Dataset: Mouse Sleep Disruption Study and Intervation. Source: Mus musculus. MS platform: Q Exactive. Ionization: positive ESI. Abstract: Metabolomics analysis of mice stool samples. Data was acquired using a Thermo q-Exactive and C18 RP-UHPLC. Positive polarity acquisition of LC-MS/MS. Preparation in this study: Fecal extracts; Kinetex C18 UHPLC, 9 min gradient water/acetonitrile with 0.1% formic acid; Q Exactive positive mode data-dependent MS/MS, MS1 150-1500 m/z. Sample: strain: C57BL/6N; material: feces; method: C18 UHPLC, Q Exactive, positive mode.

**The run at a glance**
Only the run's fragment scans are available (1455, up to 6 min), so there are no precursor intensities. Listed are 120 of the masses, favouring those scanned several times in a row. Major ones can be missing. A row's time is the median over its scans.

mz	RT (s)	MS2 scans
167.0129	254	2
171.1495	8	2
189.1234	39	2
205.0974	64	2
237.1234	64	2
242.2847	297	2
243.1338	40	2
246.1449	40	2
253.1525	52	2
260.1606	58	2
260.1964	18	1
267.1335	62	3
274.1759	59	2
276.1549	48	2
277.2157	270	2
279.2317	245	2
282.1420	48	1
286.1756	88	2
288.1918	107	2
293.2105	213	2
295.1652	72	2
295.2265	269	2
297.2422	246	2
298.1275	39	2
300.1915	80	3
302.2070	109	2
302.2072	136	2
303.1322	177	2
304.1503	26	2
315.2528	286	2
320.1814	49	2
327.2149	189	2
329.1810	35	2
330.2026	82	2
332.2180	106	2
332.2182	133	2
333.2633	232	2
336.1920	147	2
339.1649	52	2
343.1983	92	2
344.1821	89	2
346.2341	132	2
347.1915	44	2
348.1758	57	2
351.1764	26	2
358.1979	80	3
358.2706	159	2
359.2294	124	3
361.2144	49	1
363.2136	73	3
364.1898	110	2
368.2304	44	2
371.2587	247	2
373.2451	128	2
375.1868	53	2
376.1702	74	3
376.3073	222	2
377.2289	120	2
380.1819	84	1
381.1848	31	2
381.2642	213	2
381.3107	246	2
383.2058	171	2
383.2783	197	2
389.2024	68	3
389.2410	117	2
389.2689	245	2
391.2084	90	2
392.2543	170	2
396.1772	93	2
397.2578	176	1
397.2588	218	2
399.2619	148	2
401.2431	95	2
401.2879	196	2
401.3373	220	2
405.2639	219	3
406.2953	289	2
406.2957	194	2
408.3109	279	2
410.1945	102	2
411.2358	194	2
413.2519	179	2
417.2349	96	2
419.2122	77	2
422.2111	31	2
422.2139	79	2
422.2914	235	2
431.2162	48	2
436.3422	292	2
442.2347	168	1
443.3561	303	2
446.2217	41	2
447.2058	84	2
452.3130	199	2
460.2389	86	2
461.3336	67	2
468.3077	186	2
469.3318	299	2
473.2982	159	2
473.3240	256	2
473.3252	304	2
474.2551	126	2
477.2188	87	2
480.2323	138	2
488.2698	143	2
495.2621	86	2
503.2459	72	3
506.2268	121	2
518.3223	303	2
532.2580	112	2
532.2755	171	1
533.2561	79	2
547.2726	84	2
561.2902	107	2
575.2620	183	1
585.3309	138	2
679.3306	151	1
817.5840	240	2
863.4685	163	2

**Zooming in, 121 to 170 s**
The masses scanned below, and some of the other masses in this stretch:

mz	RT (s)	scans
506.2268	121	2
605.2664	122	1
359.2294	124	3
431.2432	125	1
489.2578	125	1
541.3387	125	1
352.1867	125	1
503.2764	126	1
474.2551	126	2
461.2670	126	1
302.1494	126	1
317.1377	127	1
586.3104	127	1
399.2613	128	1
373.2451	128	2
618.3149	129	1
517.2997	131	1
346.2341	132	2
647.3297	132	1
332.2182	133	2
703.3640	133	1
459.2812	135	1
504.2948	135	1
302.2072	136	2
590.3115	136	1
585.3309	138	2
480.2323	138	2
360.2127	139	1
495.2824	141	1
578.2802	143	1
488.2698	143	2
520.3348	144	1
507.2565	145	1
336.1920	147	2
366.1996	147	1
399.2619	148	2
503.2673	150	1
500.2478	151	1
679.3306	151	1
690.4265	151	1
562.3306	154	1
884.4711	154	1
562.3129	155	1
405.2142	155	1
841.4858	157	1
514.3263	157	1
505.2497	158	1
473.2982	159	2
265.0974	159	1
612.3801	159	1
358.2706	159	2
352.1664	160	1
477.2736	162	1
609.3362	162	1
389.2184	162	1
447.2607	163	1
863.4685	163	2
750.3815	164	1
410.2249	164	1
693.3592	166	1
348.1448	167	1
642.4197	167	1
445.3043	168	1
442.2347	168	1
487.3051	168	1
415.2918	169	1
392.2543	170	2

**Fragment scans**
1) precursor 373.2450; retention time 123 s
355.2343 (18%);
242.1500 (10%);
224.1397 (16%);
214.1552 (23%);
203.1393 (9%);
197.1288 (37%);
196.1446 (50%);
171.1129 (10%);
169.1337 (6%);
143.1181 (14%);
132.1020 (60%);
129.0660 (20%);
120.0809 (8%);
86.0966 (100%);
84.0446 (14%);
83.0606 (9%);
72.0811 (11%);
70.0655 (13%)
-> C17H33N4O5+; most likely C17H32N4O5 as [M+H]+. No structure assigned.
Possible structures for C17H32N4O5 [M+H]+ (probability):
  Gln-Ile-Leu, CCC(C)C(NC(=O)C(N)CCC(N)=O)C(=O)NC(CC(C)C)C(=O)O (0.08)
  Gln-Leu-Ile, CCC(C)C(NC(=O)C(CC(C)C)NC(=O)C(N)CCC(N)=O)C(=O)O (0.05)
  Gln-Leu-Leu, CC(C)CC(NC(=O)C(CC(C)C)NC(=O)C(N)CCC(N)=O)C(=O)O (0.05)
  not listed (0.82)
Peaks:
  m/z 70.0655 C4H8N+
  m/z 72.0811 C4H10N+
  m/z 83.0606 C4H7N2+
  m/z 84.0446 C4H6NO+
  m/z 86.0966 C5H12N+
  m/z 129.0660 C5H9N2O2+
  m/z 132.1020 C6H14NO2+
  m/z 143.1181 C7H15N2O+
  m/z 169.1337 C9H17N2O+
  m/z 171.1129 C8H15N2O2+
  m/z 196.1446 C10H18N3O+
  m/z 197.1288 C10H17N2O2+
  m/z 203.1393 C9H19N2O3+
  m/z 214.1552 C10H20N3O2+
  m/z 224.1397 C11H18N3O2+
  m/z 242.1500 C11H20N3O3+
  m/z 355.2343 C17H31N4O4+ (loss of H2O)

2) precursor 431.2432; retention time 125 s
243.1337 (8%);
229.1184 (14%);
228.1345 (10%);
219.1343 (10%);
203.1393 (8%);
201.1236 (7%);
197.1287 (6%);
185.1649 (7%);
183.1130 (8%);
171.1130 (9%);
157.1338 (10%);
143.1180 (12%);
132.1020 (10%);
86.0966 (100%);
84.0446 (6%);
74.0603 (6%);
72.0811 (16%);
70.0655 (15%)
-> Low-mass fragments fit 86.0966 C5H12N+, 84.0446 C4H6NO+, 74.0603 C3H8NO+, 72.0811 C4H10N+, 70.0655 C4H8N+. Possible markers: 86.0966 (leucine or isoleucine immonium).

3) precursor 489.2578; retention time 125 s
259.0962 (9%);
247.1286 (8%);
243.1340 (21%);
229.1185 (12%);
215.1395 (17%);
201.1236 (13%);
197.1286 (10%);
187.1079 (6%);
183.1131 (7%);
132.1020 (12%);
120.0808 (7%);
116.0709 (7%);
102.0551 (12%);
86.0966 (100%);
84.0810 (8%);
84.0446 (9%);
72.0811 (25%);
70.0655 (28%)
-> C21H37N4O9+; most likely C21H36N4O9 as [M+H]+. No structure assigned. Likely class: Polypeptides.
Peaks:
  m/z 70.0655 C4H8N+
  m/z 72.0811 C4H10N+
  m/z 84.0446 C4H6NO+
  m/z 84.0810 C5H10N+
  m/z 86.0966 C5H12N+
  m/z 102.0551 C4H8NO2+
  m/z 116.0709 C5H10NO2+
  m/z 132.1020 C6H14NO2+
  m/z 183.1131 C9H15N2O2+
  m/z 187.1079 C8H15N2O3+
  m/z 197.1286 C10H17N2O2+
  m/z 201.1236 C9H17N2O3+
  m/z 215.1395 C10H19N2O3+
  m/z 229.1185 C10H17N2O4+
  m/z 243.1340 C11H19N2O4+
  m/z 247.1286 C10H19N2O5+
  m/z 259.0962 C15H15O4+

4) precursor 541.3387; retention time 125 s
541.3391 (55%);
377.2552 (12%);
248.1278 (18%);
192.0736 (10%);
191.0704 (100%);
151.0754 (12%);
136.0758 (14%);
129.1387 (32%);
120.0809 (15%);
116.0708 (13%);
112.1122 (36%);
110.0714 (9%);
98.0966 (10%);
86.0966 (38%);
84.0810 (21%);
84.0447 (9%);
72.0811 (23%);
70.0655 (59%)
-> C30H45N4O5+; most likely C30H44N4O5 as [M+H]+. No structure assigned.
Possible structures for C30H44N4O5 [M+H]+ (probability):
  COc1ccc(C=CC(=O)NCCCNCCCCNCCCNC(=O)CCc2ccc(O)cc2)cc1OC (in silico) (0.06)
  COc1ccc(C=CC(=O)NCCCNCCCCN(CCCN)C(=O)CCc2ccc(O)cc2)cc1OC (in silico) (0.04)
  not listed (0.90)
Peaks:
  m/z 70.0655 C4H8N+
  m/z 72.0811 C4H10N+
  m/z 84.0447 C4H6NO+
  m/z 84.0810 C5H10N+
  m/z 86.0966 C5H12N+
  m/z 98.0966 C6H12N+
  m/z 110.0714 C5H8N3+
  m/z 112.1122 C7H14N+
  m/z 116.0708 C5H10NO2+
  m/z 129.1387 C7H17N2+
  m/z 136.0758 C8H10NO+
  m/z 151.0754 C9H11O2+
  m/z 191.0704 C11H11O3+
  m/z 248.1278 C14H18NO3+
  m/z 377.2552 C20H33N4O3+
  m/z 541.3391 precursor

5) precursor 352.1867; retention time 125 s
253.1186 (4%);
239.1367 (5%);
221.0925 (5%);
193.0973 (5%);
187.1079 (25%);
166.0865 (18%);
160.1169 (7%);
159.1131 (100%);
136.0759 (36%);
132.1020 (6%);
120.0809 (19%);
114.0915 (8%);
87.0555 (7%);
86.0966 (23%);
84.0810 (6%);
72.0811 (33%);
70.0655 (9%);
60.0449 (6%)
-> [M+H]+ of C17H25N3O5; a weak lead is Val-Ser-Phe, CC(C)C(N)C(=O)NC(CO)C(=O)NC(Cc1ccccc1)C(=O)O or something close to it. Likely class: Polypeptides.
Peaks:
  m/z 60.0449 C2H6NO+
  m/z 70.0655 C4H8N+
  m/z 72.0811 C4H10N+
  m/z 84.0810 C5H10N+
  m/z 86.0966 C5H12N+
  m/z 87.0555 C3H7N2O+
  m/z 114.0915 C6H12NO+
  m/z 132.1020 C6H14NO2+
  m/z 136.0759 C8H10NO+
  m/z 159.1131 C7H15N2O2+
  m/z 166.0865 C9H12NO2+
  m/z 187.1079 C8H15N2O3+
  m/z 193.0973 C10H13N2O2+
  m/z 221.0925 C11H13N2O3+

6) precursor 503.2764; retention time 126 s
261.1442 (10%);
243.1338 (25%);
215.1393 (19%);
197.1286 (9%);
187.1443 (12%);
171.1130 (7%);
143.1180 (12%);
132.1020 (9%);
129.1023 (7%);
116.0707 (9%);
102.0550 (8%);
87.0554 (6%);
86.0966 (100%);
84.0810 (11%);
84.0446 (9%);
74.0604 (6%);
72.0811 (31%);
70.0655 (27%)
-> Candidate ion formulas, none certain: C27H39N2O7+, score 0.08. Low-mass fragments fit 116.0707 C5H10NO2+, 102.0550 C4H8NO2+, 87.0554 C3H7N2O+, 86.0966 C5H12N+, 84.0810 C5H10N+, 84.0446 C4H6NO+, 74.0604 C3H8NO+, 72.0811 C4H10N+, 70.0655 C4H8N+. Possible markers: 86.0966 (leucine or isoleucine immonium), 70.0655 (proline immonium).

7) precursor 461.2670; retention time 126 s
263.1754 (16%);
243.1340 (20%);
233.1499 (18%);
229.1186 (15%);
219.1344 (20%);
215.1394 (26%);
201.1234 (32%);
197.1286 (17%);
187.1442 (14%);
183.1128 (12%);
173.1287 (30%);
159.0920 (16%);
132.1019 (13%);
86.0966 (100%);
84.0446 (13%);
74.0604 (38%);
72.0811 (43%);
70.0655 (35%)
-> Low-mass fragments fit 159.0920 C10H11N2+, 86.0966 C5H12N+, 84.0446 C4H6NO+, 74.0604 C3H8NO+, 72.0811 C4H10N+, 70.0655 C4H8N+. Possible markers: 159.0920 (tryptophan immonium), 86.0966 (leucine or isoleucine immonium), 70.0655 (proline immonium).

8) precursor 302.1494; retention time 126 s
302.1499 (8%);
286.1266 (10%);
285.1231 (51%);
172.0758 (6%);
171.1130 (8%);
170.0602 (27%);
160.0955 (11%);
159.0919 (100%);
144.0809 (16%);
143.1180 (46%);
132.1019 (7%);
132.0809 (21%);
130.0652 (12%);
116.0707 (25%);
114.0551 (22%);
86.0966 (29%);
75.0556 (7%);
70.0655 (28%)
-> Likely trp-pro, NC(Cc1c[nH]c2ccccc12)C(=O)N1CCCC1C(=O)O or a close isomer (C16H19N3O3, [M+H]+). Likely class: Carboxylic acids and derivatives.
Peaks:
  m/z 70.0655 C4H8N+
  m/z 75.0556 C2H7N2O+
  m/z 86.0966 C5H12N+
  m/z 114.0551 C5H8NO2+
  m/z 116.0707 C5H10NO2+
  m/z 130.0652 C9H8N+
  m/z 132.0809 C9H10N+
  m/z 132.1019 C6H14NO2+
  m/z 143.1180 C7H15N2O+
  m/z 144.0809 C10H10N+
  m/z 159.0919 C10H11N2+
  m/z 170.0602 C11H8NO+
  m/z 171.1130 C8H15N2O2+
  m/z 172.0758 C11H10NO+
  m/z 285.1231 C16H17N2O3+ (loss of NH3)
  m/z 302.1499 precursor

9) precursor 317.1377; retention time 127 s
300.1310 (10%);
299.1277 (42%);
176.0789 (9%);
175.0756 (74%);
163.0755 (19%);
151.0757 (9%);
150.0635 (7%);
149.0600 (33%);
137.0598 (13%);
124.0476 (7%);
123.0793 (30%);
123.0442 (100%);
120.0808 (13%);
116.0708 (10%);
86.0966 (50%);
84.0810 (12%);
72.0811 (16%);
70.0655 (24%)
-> Candidate ion formulas, none certain: C12H22N4O4P+, score 0.52. The first would be C12H21N4O4P as [M+H]+. If C12H22N4O4P+: assigned product ions: 299.1277 C12H20N4O3P+, 86.0966 C5H12N+, 84.0810 C5H10N+, 72.0811 C4H10N+, 70.0655 C4H8N+. Neutral losses: H2O to 299.1277.

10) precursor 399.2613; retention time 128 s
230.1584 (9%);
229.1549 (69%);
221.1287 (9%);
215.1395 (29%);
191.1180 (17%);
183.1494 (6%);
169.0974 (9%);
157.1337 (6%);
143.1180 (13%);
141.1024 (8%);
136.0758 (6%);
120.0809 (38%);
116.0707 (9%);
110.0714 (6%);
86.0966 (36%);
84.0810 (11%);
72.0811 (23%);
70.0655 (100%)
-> [M+H]+ of C19H34N4O5; a weak lead is CCC(C)C(NC(=O)C1CCCN1C(=O)C(NC(=O)C(C)N)C(C)C)C(=O)O or something close to it. Likely class: Polypeptides.
Possible structures for C19H34N4O5 [M+H]+ (probability):
  CCC(C)C(NC(=O)C1CCCN1C(=O)C(NC(=O)C(C)N)C(C)C)C(=O)O (0.12)
  CCC(C)C(NC(=O)C1CCCN1C(=O)C(C)NC(=O)C(N)C(C)C)C(=O)O (in silico) (0.04)
  not listed (0.84)
Peaks:
  m/z 70.0655 C4H8N+
  m/z 72.0811 C4H10N+
  m/z 84.0810 C5H10N+
  m/z 86.0966 C5H12N+
  m/z 110.0714 C5H8N3+
  m/z 116.0707 C5H10NO2+
  m/z 136.0758 C8H10NO+
  m/z 141.1024 C7H13N2O+
  m/z 143.1180 C7H15N2O+
  m/z 157.1337 C8H17N2O+
  m/z 169.0974 C8H13N2O2+
  m/z 183.1494 C10H19N2O+
  m/z 191.1180 C11H15N2O+
  m/z 215.1395 C10H19N2O3+
  m/z 221.1287 C12H17N2O2+
  m/z 229.1549 C11H21N2O3+

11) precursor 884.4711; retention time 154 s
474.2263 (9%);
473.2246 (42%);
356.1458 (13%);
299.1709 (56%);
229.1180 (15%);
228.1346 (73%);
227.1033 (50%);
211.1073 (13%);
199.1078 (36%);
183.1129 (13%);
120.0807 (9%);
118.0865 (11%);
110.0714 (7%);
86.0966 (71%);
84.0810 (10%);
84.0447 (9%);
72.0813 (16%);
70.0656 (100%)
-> C39H66N9O14+; most likely C39H65N9O14 as [M+H]+. No structure assigned.
Peaks:
  m/z 70.0656 C4H8N+
  m/z 72.0813 C4H10N+
  m/z 84.0447 C4H6NO+
  m/z 84.0810 C5H10N+
  m/z 86.0966 C5H12N+
  m/z 110.0714 C5H8N3+
  m/z 118.0865 C5H12NO2+
  m/z 183.1129 C9H15N2O2+
  m/z 199.1078 C9H15N2O3+
  m/z 211.1073 C10H15N2O3+
  m/z 228.1346 C10H18N3O3+
  m/z 229.1180 C10H17N2O4+

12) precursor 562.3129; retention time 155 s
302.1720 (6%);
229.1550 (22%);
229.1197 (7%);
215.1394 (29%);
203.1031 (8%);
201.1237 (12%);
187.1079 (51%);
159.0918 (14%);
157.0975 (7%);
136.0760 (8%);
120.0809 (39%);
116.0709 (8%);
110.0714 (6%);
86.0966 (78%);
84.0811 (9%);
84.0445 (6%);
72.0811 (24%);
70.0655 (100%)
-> Low-mass fragments fit 159.0918 C10H11N2+, 136.0760 C8H10NO+, 116.0709 C5H10NO2+, 86.0966 C5H12N+, 84.0811 C5H10N+, 84.0445 C4H6NO+, 72.0811 C4H10N+, 70.0655 C4H8N+. Possible markers: 86.0966 (leucine or isoleucine immonium), 70.0655 (proline immonium).

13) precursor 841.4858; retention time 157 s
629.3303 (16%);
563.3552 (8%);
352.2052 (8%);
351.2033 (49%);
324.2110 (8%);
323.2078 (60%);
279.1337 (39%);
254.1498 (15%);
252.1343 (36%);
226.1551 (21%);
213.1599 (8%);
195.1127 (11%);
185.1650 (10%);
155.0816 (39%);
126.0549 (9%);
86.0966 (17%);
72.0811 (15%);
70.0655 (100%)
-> C42H65N8O10+; most likely C42H64N8O10 as [M+H]+. No structure assigned.
Peaks:
  m/z 70.0655 C4H8N+
  m/z 72.0811 C4H10N+
  m/z 86.0966 C5H12N+
  m/z 126.0549 C6H8NO2+
  m/z 155.0816 C7H11N2O2+
  m/z 185.1650 C10H21N2O+
  m/z 195.1127 C10H15N2O2+
  m/z 213.1599 C11H21N2O2+
  m/z 226.1551 C11H20N3O2+
  m/z 252.1343 C12H18N3O3+
  m/z 254.1498 C12H20N3O3+
  m/z 279.1337 C14H19N2O4+

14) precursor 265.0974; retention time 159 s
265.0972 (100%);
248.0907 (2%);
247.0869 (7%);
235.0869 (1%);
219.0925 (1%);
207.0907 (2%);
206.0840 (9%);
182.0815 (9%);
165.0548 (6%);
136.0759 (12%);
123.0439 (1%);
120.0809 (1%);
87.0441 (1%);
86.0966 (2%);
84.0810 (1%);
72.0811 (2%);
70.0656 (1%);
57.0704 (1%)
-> C16H13N2O2+; most likely C16H12N2O2 as [M+H]+. No structure assigned.

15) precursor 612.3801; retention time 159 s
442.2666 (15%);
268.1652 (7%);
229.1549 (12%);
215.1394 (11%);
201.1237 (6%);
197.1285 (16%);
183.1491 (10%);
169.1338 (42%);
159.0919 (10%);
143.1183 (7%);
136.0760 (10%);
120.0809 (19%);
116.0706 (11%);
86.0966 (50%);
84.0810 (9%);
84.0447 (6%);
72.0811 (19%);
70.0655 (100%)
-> Low-mass fragments fit 159.0919 C10H11N2+, 143.1183 C7H15N2O+, 116.0706 C5H10NO2+, 86.0966 C5H12N+, 84.0810 C5H10N+, 84.0447 C4H6NO+, 72.0811 C4H10N+, 70.0655 C4H8N+. Possible markers: 86.0966 (leucine or isoleucine immonium), 70.0655 (proline immonium).

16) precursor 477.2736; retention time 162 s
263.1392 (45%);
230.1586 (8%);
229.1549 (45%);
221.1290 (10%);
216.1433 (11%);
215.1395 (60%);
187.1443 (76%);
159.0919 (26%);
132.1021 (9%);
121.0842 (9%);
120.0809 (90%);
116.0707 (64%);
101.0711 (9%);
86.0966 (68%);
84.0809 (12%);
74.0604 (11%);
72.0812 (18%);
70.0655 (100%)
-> Best ion formula, uncertain: C21H41N4O6S+. This spectrum alone may not be enough to confirm it.
Peaks:
  m/z 70.0655 C4H8N+
  m/z 72.0812 C4H10N+
  m/z 74.0604 C3H8NO+
  m/z 84.0809 C5H10N+
  m/z 86.0966 C5H12N+
  m/z 101.0711 C4H9N2O+
  m/z 116.0707 C5H10NO2+
  m/z 132.1021 C6H14NO2+
  m/z 159.0919 C10H11N2+
  m/z 187.1443 C9H19N2O2+
  m/z 215.1395 C10H19N2O3+
  m/z 221.1290 C12H17N2O2+
  m/z 229.1549 C11H21N2O3+

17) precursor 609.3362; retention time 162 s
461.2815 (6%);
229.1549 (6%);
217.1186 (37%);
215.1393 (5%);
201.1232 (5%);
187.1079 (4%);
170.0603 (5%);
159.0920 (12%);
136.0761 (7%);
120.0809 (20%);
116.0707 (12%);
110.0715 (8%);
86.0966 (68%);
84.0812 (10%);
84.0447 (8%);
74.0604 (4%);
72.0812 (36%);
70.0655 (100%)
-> Low-mass fragments fit 159.0920 C10H11N2+, 136.0761 C8H10NO+, 116.0707 C5H10NO2+, 86.0966 C5H12N+, 84.0812 C5H10N+, 84.0447 C4H6NO+, 72.0812 C4H10N+, 70.0655 C4H8N+. Possible markers: 86.0966 (leucine or isoleucine immonium), 70.0655 (proline immonium).

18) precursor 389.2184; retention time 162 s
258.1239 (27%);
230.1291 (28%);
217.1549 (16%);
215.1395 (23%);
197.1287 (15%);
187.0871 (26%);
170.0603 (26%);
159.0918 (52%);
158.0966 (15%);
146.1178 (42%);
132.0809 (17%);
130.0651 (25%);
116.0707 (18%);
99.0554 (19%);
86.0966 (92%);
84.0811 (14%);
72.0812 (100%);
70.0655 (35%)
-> [M+H]+ of C20H28N4O4; a weak lead is CCC(C)C(NC(=O)C(C)NC(=O)C(N)Cc1c[nH]c2ccccc12)C(=O)O or something close to it.
Possible structures for C20H28N4O4 [M+H]+ (probability):
  CCC(C)C(NC(=O)C(C)NC(=O)C(N)Cc1c[nH]c2ccccc12)C(=O)O (0.40)
  CC(C)CC(NC(=O)C(C)NC(=O)C(N)Cc1c[nH]c2ccccc12)C(=O)O (0.06)
  not listed (0.54)
Peaks:
  m/z 70.0655 C4H8N+
  m/z 72.0812 C4H10N+
  m/z 84.0811 C5H10N+
  m/z 86.0966 C5H12N+
  m/z 99.0554 C4H7N2O+
  m/z 116.0707 C5H10NO2+
  m/z 130.0651 C9H8N+
  m/z 132.0809 C9H10N+
  m/z 146.1178 C7H16NO2+
  m/z 158.0966 C11H12N+
  m/z 159.0918 C10H11N2+
  m/z 170.0603 C11H8NO+
  m/z 187.0871 C11H11N2O+
  m/z 197.1287 C10H17N2O2+
  m/z 215.1395 C10H19N2O3+
  m/z 217.1549 C10H21N2O3+
  m/z 230.1291 C13H16N3O+
  m/z 258.1239 C14H16N3O2+

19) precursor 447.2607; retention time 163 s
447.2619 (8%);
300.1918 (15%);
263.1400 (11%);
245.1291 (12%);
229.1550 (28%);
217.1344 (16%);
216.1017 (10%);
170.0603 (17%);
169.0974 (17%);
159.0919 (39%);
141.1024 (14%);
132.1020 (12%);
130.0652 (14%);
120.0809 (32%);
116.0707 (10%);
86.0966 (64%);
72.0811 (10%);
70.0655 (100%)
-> Best ion formula, uncertain: C23H35N4O5+. Another ion of the same compound would help confirm this.
Peaks:
  m/z 70.0655 C4H8N+
  m/z 72.0811 C4H10N+
  m/z 86.0966 C5H12N+
  m/z 116.0707 C5H10NO2+
  m/z 130.0652 C9H8N+
  m/z 132.1020 C6H14NO2+
  m/z 141.1024 C7H13N2O+
  m/z 159.0919 C10H11N2+
  m/z 169.0974 C8H13N2O2+
  m/z 170.0603 C11H8NO+
  m/z 216.1017 C13H14NO2+
  m/z 217.1344 C13H17N2O+
  m/z 229.1550 C11H21N2O3+
  m/z 245.1291 C14H17N2O2+
  m/z 263.1400 C14H19N2O3+
  m/z 300.1918 C14H26N3O4+
  m/z 447.2619 precursor

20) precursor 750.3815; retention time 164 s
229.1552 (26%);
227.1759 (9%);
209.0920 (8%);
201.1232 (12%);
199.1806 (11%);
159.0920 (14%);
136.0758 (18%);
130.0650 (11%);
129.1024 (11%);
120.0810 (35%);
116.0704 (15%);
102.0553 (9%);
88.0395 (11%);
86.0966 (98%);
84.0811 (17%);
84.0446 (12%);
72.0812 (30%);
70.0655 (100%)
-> Low-mass fragments fit 159.0920 C10H11N2+, 130.0650 C9H8N+, 116.0704 C5H10NO2+, 102.0553 C4H8NO2+, 88.0395 C3H6NO2+, 86.0966 C5H12N+, 84.0811 C5H10N+, 84.0446 C4H6NO+, 72.0812 C4H10N+, 70.0655 C4H8N+. Possible markers: 86.0966 (leucine or isoleucine immonium), 84.0811 (lysine or pipecolate immonium), 70.0655 (proline immonium).

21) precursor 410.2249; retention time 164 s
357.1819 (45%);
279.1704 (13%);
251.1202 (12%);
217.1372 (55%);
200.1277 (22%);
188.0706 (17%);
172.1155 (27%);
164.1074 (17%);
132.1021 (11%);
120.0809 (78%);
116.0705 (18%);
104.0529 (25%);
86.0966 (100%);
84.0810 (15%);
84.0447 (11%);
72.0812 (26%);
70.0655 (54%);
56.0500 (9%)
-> Low-mass fragments fit 116.0705 C5H10NO2+, 86.0966 C5H12N+, 84.0810 C5H10N+, 84.0447 C4H6NO+, 72.0812 C4H10N+, 70.0655 C4H8N+, 56.0500 C3H6N+. Possible markers: 86.0966 (leucine or isoleucine immonium), 84.0810 (lysine or pipecolate immonium), 70.0655 (proline immonium).

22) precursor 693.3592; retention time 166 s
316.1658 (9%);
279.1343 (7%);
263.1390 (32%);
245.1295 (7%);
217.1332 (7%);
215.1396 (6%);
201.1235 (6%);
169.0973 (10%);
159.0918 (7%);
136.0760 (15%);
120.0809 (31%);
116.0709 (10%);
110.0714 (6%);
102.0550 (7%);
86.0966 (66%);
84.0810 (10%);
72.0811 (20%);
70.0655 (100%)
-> Low-mass fragments fit 159.0918 C10H11N2+, 116.0709 C5H10NO2+, 102.0550 C4H8NO2+, 86.0966 C5H12N+, 84.0810 C5H10N+, 72.0811 C4H10N+, 70.0655 C4H8N+. Possible markers: 86.0966 (leucine or isoleucine immonium), 70.0655 (proline immonium).

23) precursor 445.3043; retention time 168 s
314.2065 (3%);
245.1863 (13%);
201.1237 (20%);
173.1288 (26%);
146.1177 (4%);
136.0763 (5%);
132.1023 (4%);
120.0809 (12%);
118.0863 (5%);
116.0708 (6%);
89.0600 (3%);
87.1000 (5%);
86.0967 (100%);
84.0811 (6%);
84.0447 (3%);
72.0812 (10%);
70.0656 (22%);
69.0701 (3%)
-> C21H41N4O6+; most likely C21H40N4O6 as [M+H]+. No structure assigned. A better scan would help confirm this.
Peaks:
  m/z 70.0656 C4H8N+
  m/z 72.0812 C4H10N+
  m/z 84.0811 C5H10N+
  m/z 86.0967 C5H12N+
  m/z 116.0708 C5H10NO2+
  m/z 118.0863 C5H12NO2+
  m/z 132.1023 C6H14NO2+
  m/z 136.0763 C8H10NO+
  m/z 173.1288 C8H17N2O2+
  m/z 201.1237 C9H17N2O3+
  m/z 245.1863 C12H25N2O3+

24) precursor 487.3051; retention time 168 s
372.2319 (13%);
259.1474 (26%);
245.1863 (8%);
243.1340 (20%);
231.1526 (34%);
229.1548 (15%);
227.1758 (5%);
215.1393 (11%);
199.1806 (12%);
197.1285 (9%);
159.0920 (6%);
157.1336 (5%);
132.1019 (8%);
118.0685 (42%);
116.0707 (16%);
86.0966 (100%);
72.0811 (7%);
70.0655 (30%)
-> Low-mass fragments fit 159.0920 C10H11N2+, 116.0707 C5H10NO2+, 86.0966 C5H12N+, 72.0811 C4H10N+, 70.0655 C4H8N+. Possible markers: 86.0966 (leucine or isoleucine immonium), 70.0655 (proline immonium).

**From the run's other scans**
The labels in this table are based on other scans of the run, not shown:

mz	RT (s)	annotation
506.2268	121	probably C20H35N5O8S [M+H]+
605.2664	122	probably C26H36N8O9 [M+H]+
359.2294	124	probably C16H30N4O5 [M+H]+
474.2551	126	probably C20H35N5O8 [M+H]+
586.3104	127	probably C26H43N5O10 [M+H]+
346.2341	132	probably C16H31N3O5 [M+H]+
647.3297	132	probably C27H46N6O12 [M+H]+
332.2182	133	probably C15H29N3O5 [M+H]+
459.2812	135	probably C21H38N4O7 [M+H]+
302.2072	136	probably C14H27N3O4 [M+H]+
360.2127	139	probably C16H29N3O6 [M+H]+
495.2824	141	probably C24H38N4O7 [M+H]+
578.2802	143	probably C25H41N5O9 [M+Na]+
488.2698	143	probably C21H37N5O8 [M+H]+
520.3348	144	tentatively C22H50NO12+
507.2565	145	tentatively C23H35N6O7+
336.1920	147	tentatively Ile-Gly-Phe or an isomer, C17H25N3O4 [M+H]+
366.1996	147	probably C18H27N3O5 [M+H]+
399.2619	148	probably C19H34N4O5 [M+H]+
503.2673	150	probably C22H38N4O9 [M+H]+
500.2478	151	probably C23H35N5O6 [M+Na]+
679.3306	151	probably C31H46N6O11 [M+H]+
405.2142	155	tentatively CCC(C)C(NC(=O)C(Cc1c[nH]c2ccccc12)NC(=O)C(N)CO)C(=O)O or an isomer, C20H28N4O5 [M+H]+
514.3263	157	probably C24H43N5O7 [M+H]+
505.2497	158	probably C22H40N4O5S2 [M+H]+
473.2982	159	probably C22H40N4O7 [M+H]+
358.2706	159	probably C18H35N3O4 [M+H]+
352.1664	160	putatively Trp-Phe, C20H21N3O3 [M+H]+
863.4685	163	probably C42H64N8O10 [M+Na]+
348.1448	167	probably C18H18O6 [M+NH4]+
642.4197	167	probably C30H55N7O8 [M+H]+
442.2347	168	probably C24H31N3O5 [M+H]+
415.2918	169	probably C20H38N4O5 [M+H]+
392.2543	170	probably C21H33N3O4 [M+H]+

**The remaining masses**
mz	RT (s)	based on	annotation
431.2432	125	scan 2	unlabelled
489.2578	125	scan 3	probably C21H36N4O9 [M+H]+
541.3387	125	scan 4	probably C30H44N4O5 [M+H]+
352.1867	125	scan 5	tentatively Val-Ser-Phe or an isomer, C17H25N3O5 [M+H]+
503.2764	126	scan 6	unlabelled
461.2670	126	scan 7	unlabelled
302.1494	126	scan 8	likely trp-pro or an isomer, C16H19N3O3 [M+H]+
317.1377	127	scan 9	unlabelled
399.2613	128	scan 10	tentatively CCC(C)C(NC(=O)C1CCCN1C(=O)C(NC(=O)C(C)N)C(C)C)C(=O)O or an isomer, C19H34N4O5 [M+H]+
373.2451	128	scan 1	probably C17H32N4O5 [M+H]+
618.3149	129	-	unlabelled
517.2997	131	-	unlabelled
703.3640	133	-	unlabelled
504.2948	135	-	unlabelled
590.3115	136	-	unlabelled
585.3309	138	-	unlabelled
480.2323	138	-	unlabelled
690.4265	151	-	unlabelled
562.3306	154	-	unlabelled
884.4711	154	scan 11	probably C39H65N9O14 [M+H]+
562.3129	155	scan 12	unlabelled
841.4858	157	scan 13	probably C42H64N8O10 [M+H]+
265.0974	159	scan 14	probably C16H12N2O2 [M+H]+
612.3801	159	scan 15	unlabelled
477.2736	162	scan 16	tentatively C21H41N4O6S+
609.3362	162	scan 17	unlabelled
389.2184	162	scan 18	tentatively CCC(C)C(NC(=O)C(C)NC(=O)C(N)Cc1c[nH]c2ccccc12)C(=O)O or an isomer, C20H28N4O4 [M+H]+
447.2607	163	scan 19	tentatively C23H35N4O5+
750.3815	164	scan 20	unlabelled
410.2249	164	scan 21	unlabelled
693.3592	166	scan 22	unlabelled
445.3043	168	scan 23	probably C21H40N4O6 [M+H]+
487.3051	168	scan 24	unlabelled